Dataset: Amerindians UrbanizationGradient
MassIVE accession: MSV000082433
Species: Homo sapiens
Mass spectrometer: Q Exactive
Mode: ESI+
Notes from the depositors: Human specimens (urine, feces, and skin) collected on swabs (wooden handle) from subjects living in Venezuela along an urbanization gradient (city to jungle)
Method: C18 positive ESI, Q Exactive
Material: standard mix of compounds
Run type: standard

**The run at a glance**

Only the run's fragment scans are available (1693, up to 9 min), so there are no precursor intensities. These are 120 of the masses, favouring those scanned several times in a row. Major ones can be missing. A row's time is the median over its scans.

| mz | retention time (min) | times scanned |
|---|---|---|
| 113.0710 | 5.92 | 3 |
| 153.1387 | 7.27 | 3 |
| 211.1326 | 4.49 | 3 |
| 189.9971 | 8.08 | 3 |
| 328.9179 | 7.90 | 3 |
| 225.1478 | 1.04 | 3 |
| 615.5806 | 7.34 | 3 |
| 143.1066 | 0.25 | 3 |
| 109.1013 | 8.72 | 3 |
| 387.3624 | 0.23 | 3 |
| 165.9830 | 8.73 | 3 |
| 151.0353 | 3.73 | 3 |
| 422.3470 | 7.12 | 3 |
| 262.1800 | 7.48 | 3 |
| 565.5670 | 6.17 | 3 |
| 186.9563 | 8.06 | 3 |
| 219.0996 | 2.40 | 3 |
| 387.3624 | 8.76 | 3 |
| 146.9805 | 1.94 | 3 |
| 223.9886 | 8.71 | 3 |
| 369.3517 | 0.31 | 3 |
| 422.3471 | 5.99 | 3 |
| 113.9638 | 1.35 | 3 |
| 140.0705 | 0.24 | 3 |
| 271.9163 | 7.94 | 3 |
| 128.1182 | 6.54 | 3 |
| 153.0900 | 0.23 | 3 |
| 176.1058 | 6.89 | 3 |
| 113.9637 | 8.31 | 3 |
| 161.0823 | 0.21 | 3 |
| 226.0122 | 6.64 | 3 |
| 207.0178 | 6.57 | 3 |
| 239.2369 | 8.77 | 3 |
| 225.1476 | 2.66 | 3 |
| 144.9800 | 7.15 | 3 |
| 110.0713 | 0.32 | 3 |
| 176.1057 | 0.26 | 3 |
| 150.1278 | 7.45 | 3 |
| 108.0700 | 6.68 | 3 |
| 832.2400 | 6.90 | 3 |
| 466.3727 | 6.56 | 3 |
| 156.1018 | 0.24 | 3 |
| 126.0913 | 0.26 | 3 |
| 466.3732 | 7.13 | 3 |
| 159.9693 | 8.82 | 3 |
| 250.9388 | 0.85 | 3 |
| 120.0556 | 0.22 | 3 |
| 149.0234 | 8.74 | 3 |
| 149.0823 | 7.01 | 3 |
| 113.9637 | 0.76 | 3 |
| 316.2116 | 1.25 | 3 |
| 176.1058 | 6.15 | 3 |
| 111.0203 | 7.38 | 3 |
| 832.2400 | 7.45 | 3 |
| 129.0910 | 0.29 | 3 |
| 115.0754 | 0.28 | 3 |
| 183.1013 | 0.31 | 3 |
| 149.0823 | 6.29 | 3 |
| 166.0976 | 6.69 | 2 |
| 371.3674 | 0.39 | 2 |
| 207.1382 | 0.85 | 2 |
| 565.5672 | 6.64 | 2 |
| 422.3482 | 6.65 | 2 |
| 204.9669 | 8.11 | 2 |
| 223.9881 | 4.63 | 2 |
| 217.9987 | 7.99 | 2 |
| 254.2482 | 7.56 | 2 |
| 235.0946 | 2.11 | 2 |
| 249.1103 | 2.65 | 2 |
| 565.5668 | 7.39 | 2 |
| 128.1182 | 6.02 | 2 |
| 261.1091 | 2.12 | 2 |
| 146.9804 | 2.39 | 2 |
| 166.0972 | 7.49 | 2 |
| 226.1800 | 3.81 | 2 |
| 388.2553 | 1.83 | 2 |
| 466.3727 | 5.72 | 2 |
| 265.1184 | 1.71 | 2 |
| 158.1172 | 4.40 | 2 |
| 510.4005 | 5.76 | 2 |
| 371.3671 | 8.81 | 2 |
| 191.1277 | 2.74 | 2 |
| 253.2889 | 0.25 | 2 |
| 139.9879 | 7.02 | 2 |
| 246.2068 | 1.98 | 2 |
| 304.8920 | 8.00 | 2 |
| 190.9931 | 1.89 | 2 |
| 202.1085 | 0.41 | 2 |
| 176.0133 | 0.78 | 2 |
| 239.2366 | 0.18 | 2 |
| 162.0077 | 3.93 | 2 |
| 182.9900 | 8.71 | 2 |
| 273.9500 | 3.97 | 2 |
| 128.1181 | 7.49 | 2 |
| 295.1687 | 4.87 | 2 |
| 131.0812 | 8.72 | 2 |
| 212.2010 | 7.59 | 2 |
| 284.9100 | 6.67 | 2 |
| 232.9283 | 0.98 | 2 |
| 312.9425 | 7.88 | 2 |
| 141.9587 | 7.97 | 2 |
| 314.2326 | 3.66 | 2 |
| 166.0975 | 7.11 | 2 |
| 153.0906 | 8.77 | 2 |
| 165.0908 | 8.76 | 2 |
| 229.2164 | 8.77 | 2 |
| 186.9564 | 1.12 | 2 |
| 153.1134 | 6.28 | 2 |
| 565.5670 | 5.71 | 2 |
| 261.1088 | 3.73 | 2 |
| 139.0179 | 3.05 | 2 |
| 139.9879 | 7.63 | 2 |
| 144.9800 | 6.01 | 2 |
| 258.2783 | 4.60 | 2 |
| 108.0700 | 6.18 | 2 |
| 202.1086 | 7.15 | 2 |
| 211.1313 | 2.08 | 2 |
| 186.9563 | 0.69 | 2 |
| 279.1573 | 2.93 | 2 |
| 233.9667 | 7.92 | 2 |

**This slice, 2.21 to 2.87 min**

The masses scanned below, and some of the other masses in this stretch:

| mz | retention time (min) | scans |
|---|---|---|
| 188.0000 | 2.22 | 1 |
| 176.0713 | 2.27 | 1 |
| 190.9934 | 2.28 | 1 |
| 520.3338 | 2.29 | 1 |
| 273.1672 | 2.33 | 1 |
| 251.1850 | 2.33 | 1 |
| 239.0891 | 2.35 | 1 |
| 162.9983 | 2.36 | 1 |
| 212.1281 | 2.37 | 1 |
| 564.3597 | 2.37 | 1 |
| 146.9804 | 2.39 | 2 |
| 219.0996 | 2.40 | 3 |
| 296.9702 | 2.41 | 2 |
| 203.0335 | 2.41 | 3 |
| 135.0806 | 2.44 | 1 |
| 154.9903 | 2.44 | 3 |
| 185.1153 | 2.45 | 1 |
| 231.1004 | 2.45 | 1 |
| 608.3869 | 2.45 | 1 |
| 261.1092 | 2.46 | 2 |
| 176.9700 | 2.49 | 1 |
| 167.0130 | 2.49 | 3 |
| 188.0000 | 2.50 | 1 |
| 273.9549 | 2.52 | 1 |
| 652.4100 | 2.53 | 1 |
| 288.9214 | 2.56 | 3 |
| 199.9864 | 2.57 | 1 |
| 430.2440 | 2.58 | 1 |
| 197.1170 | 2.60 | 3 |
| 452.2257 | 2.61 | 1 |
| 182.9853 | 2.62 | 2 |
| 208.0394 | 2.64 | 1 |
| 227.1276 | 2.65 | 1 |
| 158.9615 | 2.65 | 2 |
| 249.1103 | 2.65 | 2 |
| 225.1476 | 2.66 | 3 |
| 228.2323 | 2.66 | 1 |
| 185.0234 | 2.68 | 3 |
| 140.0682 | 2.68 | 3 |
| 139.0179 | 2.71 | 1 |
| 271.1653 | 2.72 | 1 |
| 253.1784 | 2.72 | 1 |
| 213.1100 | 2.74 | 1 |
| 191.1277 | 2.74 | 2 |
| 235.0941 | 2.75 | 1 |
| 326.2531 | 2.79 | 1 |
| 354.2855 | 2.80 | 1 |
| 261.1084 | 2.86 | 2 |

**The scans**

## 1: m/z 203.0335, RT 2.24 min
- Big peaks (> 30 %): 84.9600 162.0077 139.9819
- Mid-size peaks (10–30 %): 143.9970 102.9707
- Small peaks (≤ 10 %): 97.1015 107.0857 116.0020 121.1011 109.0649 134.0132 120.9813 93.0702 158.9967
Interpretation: Likely calcium adduct ion: CaC5H11N2O4+.

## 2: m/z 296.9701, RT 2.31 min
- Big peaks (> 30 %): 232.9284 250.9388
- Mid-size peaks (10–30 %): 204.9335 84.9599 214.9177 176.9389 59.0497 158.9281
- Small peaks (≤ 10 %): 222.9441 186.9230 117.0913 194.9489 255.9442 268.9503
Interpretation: Reads as inorganic or metal-containing ion.

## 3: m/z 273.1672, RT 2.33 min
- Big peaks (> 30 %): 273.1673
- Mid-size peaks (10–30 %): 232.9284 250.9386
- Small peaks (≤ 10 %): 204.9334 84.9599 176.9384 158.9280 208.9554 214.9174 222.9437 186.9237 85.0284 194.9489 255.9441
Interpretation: Composition C12H26NaO5+; not identified further. Another ion of the same compound would help confirm this.

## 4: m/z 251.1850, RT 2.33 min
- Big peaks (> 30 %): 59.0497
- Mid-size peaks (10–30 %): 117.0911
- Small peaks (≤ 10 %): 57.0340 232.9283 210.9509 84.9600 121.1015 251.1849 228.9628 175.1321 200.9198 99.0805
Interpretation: [M+H]+ of C12H26O5; best candidate, uncertain: Tetrapropylene glycol, CC(O)COC(C)COC(C)COC(C)CO. Class: Organooxygen compounds.
Chance of each structure for C12H26O5 [M+H]+: Tetrapropylene glycol, CC(O)COC(C)COC(C)COC(C)CO (64%); CC(O)COC(C)COCC(C)OCC(C)O (5%); none of these (31%)

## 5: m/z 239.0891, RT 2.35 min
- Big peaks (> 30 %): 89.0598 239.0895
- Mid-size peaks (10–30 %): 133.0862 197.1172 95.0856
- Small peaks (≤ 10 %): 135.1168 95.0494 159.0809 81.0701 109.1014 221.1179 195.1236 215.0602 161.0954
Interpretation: Composition C10H16NaO5+; not identified further. Another ion of the same compound would help confirm this.

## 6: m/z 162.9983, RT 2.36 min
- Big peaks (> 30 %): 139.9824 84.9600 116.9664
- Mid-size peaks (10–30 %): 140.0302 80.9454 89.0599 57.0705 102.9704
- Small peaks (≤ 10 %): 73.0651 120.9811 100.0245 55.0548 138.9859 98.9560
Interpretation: Reads as inorganic or metal-containing ion.

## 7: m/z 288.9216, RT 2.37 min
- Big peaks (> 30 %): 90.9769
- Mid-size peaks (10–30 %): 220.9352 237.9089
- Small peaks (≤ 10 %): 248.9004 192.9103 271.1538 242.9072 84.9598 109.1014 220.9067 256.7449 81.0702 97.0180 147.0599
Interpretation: Reads as inorganic or metal-containing ion.

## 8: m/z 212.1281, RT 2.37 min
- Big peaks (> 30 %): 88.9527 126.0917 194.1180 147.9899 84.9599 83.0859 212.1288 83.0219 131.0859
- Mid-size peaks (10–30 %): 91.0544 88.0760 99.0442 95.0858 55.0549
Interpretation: Peaks explained: 194.1180 C11H16NO2+, 126.0917 C7H12NO+, 83.0859 C6H11+. Ion formula probably C11H18NO3+.

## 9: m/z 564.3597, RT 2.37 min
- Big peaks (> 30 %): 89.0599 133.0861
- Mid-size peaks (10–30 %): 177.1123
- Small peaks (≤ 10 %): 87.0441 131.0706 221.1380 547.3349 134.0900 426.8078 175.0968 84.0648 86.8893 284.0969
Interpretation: Level 2: dodecaethylene glycol | C24H50O13 | [M+NH4]+ | OCCOCCOCCOCCOCCOCCOCCOCCOCCOCCOCCOCCO. (Organic oxygen compounds > Organooxygen compounds)

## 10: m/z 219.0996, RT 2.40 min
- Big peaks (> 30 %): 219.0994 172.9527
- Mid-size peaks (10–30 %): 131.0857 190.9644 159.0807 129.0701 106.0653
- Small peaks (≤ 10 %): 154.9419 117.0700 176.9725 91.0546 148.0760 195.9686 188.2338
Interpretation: Composition C11H16NaO3+; not identified further. Another ion of the same compound would help confirm this.

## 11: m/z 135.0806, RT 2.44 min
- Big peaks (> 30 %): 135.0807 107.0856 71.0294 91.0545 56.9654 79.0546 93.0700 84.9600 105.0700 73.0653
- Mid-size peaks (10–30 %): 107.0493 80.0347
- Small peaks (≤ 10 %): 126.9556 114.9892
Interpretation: Assigned ions: 107.0856 C8H11+, 107.0493 C7H7O+, 105.0700 C8H9+, 93.0700 C7H9+, 91.0545 C7H7+, 79.0546 C6H7+. Composition C9H11O+; not identified further.
Chance of each structure for C9H10O [M+H]+: Cinnamic alcohol, OCC=Cc1ccccc1 (9%); 2-Phenylpropanal, CC(C=O)c1ccccc1 (5%); none of these (86%)

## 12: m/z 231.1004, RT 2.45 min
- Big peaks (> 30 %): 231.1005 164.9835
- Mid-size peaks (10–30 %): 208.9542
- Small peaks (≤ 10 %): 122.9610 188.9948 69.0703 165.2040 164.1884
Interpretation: Reads as inorganic or metal-containing ion.

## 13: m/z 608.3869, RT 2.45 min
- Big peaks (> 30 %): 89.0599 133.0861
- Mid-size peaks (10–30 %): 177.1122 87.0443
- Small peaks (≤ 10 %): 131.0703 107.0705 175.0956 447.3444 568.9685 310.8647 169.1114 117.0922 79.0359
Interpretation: Fragments: 177.1122 C8H17O4+, 133.0861 C6H13O3+, 89.0599 C4H9O2+. [M+NH4]+ of C26H54O14: HO-PEG13-OH, OCCOCCOCCOCCOCCOCCOCCOCCOCCOCCOCCOCCOCCO. Class: Organooxygen compounds.
Chance of each structure for C26H54O14 [M+NH4]+: HO-PEG13-OH, OCCOCCOCCOCCOCCOCCOCCOCCOCCOCCOCCOCCOCCO (97%); none of these (3%)

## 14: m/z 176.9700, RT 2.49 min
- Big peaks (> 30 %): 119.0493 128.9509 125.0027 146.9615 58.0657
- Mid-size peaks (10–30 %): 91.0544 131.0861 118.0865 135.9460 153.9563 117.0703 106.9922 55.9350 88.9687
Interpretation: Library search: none. No formula scored well.

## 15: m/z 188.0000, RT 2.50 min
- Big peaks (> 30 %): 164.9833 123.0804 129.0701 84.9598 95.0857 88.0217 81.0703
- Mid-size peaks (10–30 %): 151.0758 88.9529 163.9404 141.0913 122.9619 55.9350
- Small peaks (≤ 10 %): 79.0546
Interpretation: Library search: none. No formula scored well.

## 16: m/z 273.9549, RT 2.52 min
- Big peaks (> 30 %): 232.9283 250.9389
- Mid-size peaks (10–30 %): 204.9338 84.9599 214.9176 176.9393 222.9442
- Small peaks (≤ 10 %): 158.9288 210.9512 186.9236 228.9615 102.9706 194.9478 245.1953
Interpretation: Reads as inorganic or metal-containing ion.

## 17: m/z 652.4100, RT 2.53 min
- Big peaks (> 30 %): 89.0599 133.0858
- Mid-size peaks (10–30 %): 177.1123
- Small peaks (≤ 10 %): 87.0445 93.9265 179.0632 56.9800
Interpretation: Fragments: 133.0858 C6H13O3+, 89.0599 C4H9O2+. Likely HO-PEG14-OH, OCCOCCOCCOCCOCCOCCOCCOCCOCCOCCOCCOCCOCCOCCO (C28H58O15, [M+NH4]+). Class: Organooxygen compounds.
Chance of each structure for C28H58O15 [M+NH4]+: HO-PEG14-OH, OCCOCCOCCOCCOCCOCCOCCOCCOCCOCCOCCOCCOCCOCCO (85%); none of these (15%)

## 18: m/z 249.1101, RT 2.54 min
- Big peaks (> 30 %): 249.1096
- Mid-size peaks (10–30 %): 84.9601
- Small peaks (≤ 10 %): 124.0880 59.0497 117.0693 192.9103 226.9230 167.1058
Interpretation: Composition C12H18NaO4+; not identified further. Another ion of the same compound would help confirm this.

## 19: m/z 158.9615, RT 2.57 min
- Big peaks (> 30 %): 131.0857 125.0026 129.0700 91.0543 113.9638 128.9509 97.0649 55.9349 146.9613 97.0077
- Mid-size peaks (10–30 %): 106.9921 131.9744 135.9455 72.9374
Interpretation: Reads as salt cluster ion.

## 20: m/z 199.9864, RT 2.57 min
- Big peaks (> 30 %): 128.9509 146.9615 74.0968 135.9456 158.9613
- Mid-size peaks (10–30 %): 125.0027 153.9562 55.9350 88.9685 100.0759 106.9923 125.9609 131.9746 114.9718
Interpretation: Reads as inorganic or metal-containing ion.

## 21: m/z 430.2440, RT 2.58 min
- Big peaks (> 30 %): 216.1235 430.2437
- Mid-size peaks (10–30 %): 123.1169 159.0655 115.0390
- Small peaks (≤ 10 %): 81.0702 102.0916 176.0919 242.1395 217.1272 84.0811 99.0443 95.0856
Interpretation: Fragment formulas: 216.1235 C10H18NO4+, 123.1169 C9H15+. Likely COC(=O)CCC(=O)OCCN1C(C)(C)CC(OC(=O)CCC(=O)OC)CC1(C)C (C21H35NO8, [M+H]+). Class: Carboxylic acids and derivatives.
Chance of each structure for C21H35NO8 [M+H]+: COC(=O)CCC(=O)OCCN1C(C)(C)CC(OC(=O)CCC(=O)OC)CC1(C)C (78%); none of these (22%)

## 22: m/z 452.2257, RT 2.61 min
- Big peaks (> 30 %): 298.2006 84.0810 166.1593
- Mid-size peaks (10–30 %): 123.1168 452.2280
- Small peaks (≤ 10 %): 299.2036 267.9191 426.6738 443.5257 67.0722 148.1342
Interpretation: Comes out with scan 21, and together they fit one molecule, C21H35NO8, as [M+H]+ there and [M+Na]+ here. Assigned product ions: 166.1593 C11H20N+, 123.1168 C9H15+, 84.0810 C5H10N+. [M+Na]+ of C21H35NO8; best candidate, uncertain: COC(=O)CCC(=O)OCCN1C(C)(C)CC(OC(=O)CCC(=O)OC)CC1(C)C.
Chance of each structure for C21H35NO8 [M+Na]+: COC(=O)CCC(=O)OCCN1C(C)(C)CC(OC(=O)CCC(=O)OC)CC1(C)C (52%); none of these (48%)

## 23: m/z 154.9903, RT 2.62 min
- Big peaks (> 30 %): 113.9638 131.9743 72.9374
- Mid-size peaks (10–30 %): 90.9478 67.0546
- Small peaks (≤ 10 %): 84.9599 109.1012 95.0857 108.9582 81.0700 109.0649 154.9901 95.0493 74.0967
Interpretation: Reads as inorganic or metal-containing ion.

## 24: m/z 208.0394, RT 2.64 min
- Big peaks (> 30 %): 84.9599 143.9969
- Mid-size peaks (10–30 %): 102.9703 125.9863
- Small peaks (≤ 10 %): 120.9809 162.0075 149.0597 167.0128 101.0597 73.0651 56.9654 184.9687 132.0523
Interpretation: Likely calcium adduct ion: CaC7H10N3O2+.

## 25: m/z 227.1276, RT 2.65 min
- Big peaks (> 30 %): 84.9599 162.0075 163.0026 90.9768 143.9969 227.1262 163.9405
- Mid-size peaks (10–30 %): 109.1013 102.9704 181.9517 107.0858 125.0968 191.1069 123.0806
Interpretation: Composition C12H19O4+; not identified further. A better scan would help confirm this. Much of the strong signal is not assigned to this ion.

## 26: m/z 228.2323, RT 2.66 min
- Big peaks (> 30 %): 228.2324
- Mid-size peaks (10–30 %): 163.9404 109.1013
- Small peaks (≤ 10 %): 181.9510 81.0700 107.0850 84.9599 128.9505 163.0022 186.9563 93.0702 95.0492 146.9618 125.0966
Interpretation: Ion formula probably C14H30NO+. This spectrum alone may not be enough to confirm it.

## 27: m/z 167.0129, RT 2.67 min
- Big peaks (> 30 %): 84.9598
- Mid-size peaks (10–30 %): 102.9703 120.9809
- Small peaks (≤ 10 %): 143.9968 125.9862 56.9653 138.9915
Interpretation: Reads as inorganic or metal-containing ion.

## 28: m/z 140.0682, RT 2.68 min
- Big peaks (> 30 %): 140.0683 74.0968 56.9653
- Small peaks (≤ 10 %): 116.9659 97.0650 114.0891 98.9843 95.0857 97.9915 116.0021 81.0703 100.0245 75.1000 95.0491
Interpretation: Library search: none. No formula scored well.

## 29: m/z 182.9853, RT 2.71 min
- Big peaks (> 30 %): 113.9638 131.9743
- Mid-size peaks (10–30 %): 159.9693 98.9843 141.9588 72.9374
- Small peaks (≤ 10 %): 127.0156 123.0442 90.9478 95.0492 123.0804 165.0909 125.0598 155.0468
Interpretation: Likely iron adduct ion: FeC5H7N2O2+.

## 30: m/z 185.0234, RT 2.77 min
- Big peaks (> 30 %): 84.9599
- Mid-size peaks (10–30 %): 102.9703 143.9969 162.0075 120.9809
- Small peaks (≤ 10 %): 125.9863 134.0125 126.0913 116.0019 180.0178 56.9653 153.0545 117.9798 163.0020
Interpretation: Likely calcium adduct ion: CaC5H9N2O3+.

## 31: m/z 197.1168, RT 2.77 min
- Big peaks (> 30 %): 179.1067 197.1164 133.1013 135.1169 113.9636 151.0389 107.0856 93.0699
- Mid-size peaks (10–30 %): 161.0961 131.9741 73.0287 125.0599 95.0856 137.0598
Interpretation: Assigned ions: 179.1067 C11H15O2+, 161.0961 C11H13O+, 135.1169 C10H15+, 133.1013 C10H13+, 107.0856 C8H11+, 93.0699 C7H9+. Ion formula probably C11H17O3+.
Chance of each structure for C11H16O3 [M+H]+: Loliolide, CC1(C)CC(O)CC2(C)OC(=O)C=C12 (11%); none of these (89%)

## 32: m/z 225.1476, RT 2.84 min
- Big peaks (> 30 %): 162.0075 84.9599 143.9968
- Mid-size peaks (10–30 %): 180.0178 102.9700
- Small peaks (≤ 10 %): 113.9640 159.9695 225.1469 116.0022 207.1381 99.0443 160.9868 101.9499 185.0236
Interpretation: Ion formula probably C13H21O3+. A better scan would help confirm this. Much of the strong signal is not assigned to this ion.

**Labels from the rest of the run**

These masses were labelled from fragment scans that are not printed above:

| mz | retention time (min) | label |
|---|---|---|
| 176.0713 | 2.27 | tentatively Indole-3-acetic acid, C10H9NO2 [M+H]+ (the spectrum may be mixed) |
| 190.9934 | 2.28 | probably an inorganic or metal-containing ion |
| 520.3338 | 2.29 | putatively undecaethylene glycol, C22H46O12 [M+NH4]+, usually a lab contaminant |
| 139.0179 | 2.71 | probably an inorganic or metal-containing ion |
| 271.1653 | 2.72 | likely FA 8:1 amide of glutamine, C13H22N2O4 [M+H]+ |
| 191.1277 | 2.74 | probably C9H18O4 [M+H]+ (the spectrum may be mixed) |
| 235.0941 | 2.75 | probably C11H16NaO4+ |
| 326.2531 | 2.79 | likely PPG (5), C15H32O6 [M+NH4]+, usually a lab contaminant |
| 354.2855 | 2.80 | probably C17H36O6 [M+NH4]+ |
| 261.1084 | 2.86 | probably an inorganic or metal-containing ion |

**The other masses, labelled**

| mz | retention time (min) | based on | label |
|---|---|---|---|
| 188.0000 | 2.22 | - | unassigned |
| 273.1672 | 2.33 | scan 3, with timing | probably [M+Na]+ of the molecule that gives 251.1850 (tentatively Tetrapropylene glycol), usually a lab contaminant |
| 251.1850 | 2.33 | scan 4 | tentatively Tetrapropylene glycol, C12H26O5 [M+H]+, usually a lab contaminant |
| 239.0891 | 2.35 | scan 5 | probably C10H16NaO5+ |
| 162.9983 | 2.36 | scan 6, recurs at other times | probably an inorganic or metal-containing ion (perhaps background, or a peak's tail) |
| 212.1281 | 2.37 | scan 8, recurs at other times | tentatively C11H18NO3+ (perhaps background, or a peak's tail) |
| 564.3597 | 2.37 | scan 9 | putatively dodecaethylene glycol, C24H50O13 [M+NH4]+, usually a lab contaminant |
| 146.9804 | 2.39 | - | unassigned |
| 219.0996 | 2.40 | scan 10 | probably C11H16NaO3+ |
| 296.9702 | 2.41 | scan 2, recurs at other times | probably an inorganic or metal-containing ion (perhaps background, or a peak's tail) |
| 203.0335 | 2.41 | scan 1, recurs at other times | probably a calcium adduct ion (perhaps background, or a peak's tail) |
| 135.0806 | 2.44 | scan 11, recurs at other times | C9H11O+ (perhaps background, or a peak's tail) |
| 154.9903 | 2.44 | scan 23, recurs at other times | probably an inorganic or metal-containing ion (perhaps background, or a peak's tail) |
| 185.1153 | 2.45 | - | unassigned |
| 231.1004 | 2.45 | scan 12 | probably an inorganic or metal-containing ion |
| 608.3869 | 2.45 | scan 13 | HO-PEG13-OH, C26H54O14 [M+NH4]+, usually a lab contaminant |
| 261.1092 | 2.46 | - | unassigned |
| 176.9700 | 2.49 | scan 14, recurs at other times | unassigned (perhaps background, or a peak's tail) |
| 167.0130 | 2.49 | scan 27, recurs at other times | probably an inorganic or metal-containing ion (perhaps background, or a peak's tail) |
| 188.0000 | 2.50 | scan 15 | unassigned |
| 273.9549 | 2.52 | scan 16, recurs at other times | probably an inorganic or metal-containing ion (perhaps background, or a peak's tail) |
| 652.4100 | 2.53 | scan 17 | likely HO-PEG14-OH, C28H58O15 [M+NH4]+, usually a lab contaminant |
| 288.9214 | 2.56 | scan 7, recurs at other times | probably an inorganic or metal-containing ion (perhaps background, or a peak's tail) |
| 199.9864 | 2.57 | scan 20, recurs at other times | probably an inorganic or metal-containing ion (perhaps background, or a peak's tail) |
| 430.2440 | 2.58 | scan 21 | likely COC(=O)CCC(=O)OCCN1C(C)(C)CC(OC(=O)CCC(=O)OC)CC1(C)C, C21H35NO8 [M+H]+, usually a lab contaminant |
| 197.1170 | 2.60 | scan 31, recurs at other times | tentatively C11H17O3+ (perhaps background, or a peak's tail) |
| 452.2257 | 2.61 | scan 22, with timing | probably [M+Na]+ of the molecule that gives 430.2440 (C21H35NO8), usually a lab contaminant |
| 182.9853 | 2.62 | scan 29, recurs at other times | probably an iron adduct ion (perhaps background, or a peak's tail) |
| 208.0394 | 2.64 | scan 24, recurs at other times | probably a calcium adduct ion (perhaps background, or a peak's tail) |
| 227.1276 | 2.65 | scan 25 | probably C12H19O4+ (the spectrum may be mixed) |
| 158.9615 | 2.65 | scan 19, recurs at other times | probably a salt cluster ion (perhaps background, or a peak's tail) |
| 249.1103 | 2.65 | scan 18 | probably C12H18NaO4+ |
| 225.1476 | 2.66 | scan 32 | tentatively C13H21O3+ (the spectrum may be mixed) |
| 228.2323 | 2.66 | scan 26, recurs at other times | tentatively C14H30NO+ (perhaps background, or a peak's tail) |
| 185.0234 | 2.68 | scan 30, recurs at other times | probably a calcium adduct ion (perhaps background, or a peak's tail) |
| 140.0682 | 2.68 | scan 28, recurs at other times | unassigned (perhaps background, or a peak's tail) |
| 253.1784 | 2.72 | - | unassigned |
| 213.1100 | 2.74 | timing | probably [M+Na]+ of the molecule that gives 191.1277 (C9H18O4) |

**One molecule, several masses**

- At 2.33 min, 2 masses probably come from one molecule, tentatively Tetrapropylene glycol (C12H26O5), usually a lab contaminant: 251.1850 [M+H]+ and 273.1672 [M+Na]+.
- At 2.58 min, 2 masses probably come from one molecule, likely COC(=O)CCC(=O)OCCN1C(C)(C)CC(OC(=O)CCC(=O)OC)CC1(C)C (C21H35NO8), usually a lab contaminant: 430.2440 [M+H]+ and 452.2257 [M+Na]+.
- At 2.74 min, 2 masses probably come from one molecule, C9H18O4: 191.1277 [M+H]+ and 213.1100 [M+Na]+.